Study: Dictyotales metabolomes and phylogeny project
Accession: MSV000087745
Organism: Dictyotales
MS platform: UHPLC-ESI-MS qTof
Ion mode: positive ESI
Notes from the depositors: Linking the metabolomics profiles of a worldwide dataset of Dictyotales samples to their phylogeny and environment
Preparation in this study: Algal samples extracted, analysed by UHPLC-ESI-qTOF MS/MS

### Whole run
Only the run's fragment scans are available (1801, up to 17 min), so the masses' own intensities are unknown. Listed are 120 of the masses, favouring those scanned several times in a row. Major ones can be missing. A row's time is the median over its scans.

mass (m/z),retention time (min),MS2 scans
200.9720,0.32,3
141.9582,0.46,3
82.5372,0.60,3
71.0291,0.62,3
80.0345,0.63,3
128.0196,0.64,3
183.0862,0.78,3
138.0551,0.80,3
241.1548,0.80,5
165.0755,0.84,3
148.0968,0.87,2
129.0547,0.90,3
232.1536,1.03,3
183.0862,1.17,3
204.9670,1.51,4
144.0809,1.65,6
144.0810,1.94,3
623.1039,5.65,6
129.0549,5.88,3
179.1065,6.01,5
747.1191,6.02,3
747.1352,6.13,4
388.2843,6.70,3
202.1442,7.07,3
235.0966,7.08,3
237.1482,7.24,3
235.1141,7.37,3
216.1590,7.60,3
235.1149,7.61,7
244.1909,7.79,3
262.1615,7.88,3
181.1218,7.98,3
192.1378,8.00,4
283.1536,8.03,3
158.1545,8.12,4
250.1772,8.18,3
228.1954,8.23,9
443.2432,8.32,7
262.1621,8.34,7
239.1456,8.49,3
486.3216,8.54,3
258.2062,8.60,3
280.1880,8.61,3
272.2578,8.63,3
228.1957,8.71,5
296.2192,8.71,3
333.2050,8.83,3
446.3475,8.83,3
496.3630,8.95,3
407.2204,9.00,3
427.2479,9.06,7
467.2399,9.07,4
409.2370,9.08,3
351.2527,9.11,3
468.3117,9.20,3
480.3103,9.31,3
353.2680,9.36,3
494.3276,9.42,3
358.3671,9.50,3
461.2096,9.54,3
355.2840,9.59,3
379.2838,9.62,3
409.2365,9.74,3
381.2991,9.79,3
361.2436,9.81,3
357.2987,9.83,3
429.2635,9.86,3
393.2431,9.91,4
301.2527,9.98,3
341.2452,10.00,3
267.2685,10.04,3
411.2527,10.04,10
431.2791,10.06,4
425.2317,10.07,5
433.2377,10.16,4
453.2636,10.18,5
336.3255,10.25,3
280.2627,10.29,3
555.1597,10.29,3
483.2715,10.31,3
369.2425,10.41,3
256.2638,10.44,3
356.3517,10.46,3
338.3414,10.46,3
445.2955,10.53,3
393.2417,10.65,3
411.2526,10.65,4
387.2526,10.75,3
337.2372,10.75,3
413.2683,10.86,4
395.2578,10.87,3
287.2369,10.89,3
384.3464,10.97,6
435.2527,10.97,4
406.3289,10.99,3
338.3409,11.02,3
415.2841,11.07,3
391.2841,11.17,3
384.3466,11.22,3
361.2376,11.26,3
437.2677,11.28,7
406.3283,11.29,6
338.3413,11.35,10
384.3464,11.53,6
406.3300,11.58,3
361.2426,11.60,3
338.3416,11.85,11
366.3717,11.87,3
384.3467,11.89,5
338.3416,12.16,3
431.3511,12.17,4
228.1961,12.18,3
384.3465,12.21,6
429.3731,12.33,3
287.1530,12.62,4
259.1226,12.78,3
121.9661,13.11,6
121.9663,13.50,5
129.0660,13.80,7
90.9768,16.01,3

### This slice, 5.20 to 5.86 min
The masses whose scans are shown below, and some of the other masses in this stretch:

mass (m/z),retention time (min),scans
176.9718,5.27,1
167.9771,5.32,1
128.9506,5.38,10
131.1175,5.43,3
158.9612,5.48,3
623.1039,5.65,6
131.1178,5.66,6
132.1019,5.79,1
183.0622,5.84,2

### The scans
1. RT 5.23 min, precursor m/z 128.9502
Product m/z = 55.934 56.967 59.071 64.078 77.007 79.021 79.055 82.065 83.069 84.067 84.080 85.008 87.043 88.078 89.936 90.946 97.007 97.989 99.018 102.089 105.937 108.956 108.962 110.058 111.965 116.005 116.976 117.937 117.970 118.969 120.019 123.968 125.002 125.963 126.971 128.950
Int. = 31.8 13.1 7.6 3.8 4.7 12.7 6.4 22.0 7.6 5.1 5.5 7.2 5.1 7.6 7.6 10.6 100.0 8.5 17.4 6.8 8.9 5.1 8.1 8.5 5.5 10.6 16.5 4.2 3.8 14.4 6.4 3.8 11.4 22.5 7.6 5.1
Ion formula probably C2H3Cl2O2+. Much of the strong signal is not assigned to this ion.

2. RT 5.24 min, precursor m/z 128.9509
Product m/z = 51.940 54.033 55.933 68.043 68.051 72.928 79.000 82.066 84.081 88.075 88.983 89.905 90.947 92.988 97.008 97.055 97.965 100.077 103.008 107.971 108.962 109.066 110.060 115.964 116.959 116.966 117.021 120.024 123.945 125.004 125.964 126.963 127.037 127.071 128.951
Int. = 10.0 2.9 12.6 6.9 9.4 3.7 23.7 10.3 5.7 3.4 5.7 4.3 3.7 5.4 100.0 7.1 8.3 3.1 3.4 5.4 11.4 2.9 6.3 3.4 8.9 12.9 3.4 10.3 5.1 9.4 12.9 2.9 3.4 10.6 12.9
Ion formula probably C2H3Cl2O2+. A better scan would help confirm this. Much of the strong signal is not assigned to this ion.

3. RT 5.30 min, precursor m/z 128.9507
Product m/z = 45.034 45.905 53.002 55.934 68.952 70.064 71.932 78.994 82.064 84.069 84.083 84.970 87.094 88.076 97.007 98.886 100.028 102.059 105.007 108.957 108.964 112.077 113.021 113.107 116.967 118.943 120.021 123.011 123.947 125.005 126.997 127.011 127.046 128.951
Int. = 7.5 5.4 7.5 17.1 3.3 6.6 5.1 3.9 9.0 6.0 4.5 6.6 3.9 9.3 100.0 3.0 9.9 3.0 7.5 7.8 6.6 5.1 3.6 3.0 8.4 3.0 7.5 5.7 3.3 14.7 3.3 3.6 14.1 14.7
Ion formula probably C2H3Cl2O2+. A better scan would help confirm this. Much of the strong signal is not assigned to this ion.

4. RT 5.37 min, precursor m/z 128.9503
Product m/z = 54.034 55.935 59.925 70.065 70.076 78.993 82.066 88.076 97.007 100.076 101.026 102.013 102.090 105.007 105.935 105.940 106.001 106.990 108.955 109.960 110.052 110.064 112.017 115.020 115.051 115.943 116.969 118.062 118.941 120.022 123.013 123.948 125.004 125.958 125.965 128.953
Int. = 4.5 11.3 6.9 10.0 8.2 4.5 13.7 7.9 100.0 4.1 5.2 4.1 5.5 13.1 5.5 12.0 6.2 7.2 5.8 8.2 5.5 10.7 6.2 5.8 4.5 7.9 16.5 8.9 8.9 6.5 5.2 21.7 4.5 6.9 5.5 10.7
Ion formula probably C2H3Cl2O2+. A better scan would help confirm this. Much of the strong signal is not assigned to this ion.

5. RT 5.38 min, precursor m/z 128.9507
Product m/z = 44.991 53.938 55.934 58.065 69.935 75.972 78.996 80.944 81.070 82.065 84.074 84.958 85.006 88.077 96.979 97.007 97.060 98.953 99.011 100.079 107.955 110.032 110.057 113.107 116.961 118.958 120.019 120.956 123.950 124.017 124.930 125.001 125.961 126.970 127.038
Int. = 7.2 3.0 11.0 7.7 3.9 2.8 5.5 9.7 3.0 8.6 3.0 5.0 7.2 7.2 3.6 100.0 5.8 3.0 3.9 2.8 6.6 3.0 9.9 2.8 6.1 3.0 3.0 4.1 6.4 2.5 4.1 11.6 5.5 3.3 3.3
Ion formula probably C2H3Cl2O2+. A better scan would help confirm this. Much of the strong signal is not assigned to this ion.

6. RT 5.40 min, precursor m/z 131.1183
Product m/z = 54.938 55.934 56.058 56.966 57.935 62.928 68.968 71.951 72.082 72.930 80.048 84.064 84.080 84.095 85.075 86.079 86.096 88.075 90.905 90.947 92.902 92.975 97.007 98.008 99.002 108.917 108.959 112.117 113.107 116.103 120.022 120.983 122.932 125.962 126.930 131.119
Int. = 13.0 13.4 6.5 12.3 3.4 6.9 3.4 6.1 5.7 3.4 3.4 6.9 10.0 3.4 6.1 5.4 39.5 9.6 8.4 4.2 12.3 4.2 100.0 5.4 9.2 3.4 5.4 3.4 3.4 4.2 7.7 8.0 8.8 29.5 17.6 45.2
Ion formula probably C6H15N2O+. A better scan would help confirm this. Much of the strong signal is not assigned to this ion.

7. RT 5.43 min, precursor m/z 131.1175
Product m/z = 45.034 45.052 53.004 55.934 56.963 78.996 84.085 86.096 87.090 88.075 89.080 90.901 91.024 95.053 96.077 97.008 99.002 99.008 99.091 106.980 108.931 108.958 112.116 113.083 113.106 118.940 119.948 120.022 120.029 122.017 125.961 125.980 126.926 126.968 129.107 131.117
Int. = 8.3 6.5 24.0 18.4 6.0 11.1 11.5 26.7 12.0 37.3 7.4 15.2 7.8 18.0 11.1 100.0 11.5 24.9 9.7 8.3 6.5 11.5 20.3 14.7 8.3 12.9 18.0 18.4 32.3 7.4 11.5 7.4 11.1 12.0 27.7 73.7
Ion formula probably C6H15N2O+. Much of the strong signal is not assigned to this ion.

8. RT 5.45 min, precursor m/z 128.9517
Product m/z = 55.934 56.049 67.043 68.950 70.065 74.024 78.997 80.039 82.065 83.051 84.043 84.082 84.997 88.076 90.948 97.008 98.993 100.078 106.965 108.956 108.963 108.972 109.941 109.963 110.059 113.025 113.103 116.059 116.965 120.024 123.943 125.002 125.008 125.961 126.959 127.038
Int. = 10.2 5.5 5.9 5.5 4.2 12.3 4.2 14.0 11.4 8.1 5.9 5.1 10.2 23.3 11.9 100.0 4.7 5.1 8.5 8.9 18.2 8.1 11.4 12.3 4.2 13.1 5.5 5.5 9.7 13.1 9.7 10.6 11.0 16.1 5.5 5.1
No confident formula. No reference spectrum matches.

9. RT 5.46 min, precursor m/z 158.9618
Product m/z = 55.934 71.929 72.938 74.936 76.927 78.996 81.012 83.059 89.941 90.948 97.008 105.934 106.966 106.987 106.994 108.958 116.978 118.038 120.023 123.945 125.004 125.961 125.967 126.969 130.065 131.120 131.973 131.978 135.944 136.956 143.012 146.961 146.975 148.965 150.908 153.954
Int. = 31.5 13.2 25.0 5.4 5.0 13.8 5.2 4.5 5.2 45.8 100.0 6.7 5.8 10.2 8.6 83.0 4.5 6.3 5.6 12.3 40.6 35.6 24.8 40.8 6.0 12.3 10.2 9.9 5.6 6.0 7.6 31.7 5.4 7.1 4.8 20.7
Reads as salt cluster ion.

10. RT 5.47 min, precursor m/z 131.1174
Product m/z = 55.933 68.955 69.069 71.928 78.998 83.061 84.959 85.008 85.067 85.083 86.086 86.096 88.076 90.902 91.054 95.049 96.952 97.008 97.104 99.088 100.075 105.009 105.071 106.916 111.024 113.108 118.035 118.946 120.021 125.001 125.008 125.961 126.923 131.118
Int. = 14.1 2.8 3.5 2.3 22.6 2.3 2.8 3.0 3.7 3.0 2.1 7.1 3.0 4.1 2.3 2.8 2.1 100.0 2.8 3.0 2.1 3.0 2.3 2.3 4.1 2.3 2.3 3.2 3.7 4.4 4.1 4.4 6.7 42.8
Ion formula probably C6H15N2O+. A better scan would help confirm this. Much of the strong signal is not assigned to this ion.

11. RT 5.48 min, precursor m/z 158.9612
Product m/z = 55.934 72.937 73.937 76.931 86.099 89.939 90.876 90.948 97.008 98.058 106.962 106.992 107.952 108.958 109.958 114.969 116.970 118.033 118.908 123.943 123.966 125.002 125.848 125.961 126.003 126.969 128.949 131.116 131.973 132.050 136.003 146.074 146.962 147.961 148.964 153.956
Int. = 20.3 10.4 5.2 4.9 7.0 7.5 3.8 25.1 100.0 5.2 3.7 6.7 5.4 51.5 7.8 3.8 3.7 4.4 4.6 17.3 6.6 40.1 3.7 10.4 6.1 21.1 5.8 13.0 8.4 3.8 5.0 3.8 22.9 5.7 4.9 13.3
Reads as inorganic or metal-containing ion.

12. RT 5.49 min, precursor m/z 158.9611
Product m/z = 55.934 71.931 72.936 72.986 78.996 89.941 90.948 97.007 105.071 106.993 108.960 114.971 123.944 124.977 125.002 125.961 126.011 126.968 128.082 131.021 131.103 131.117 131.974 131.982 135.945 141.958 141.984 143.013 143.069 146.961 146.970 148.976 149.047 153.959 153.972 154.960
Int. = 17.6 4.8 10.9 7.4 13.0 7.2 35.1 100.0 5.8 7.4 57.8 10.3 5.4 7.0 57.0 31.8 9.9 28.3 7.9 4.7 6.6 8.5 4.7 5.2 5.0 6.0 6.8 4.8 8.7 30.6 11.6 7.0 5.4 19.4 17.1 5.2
Reads as inorganic or metal-containing ion.

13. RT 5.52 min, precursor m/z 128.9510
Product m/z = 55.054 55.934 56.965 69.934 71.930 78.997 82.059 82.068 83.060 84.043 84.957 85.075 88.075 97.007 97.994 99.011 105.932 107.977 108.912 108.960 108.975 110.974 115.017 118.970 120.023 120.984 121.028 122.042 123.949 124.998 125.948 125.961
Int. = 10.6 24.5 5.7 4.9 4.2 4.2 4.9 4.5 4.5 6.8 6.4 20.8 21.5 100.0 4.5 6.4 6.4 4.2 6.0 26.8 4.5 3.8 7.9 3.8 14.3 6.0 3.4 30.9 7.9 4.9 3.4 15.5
No confident formula. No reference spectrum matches.

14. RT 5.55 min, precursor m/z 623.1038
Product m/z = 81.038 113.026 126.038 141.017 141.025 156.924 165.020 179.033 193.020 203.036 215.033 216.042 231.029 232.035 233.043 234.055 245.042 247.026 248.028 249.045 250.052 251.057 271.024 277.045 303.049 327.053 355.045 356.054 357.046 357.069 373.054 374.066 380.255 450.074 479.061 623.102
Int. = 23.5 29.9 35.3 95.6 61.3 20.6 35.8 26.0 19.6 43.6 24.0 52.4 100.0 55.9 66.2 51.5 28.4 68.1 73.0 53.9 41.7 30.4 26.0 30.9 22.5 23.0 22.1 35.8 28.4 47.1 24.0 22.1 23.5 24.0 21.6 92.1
Ion formula probably C30H23O15+. A better scan would help confirm this.

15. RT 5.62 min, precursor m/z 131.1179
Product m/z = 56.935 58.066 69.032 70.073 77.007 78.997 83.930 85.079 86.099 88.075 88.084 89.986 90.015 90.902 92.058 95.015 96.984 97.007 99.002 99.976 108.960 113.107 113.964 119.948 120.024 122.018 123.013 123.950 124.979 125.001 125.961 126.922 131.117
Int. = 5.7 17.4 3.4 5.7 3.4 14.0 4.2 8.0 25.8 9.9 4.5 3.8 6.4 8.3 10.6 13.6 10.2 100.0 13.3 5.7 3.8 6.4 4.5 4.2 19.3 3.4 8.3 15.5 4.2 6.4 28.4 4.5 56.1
Ion formula probably C6H15N2O+. Much of the strong signal is not assigned to this ion.

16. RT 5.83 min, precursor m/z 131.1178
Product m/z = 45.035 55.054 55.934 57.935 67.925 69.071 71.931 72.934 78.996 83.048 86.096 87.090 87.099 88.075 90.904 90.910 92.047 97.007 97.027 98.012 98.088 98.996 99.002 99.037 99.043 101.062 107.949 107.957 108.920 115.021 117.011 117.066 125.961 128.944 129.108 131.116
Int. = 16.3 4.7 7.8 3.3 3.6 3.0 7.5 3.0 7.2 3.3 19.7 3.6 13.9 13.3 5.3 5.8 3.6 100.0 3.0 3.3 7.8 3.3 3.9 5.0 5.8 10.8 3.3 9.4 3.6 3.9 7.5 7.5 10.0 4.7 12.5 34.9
Ion formula probably C6H15N2O+. Much of the strong signal is not assigned to this ion.

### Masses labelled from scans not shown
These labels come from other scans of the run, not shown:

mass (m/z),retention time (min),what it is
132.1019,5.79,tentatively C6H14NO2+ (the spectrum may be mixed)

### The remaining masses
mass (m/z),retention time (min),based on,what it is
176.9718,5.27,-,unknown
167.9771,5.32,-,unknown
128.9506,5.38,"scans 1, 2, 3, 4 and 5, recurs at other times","tentatively C2H3Cl2O2+ (the spectrum may be mixed) (perhaps background, or a peak's tail)"
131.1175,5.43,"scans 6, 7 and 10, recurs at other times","tentatively C6H15N2O+ (the spectrum may be mixed) (perhaps background, or a peak's tail)"
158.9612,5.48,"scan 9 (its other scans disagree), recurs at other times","probably a salt cluster ion (perhaps background, or a peak's tail)"
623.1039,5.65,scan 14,tentatively C30H23O15+
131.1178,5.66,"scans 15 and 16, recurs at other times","tentatively C6H15N2O+ (the spectrum may be mixed) (perhaps background, or a peak's tail)"
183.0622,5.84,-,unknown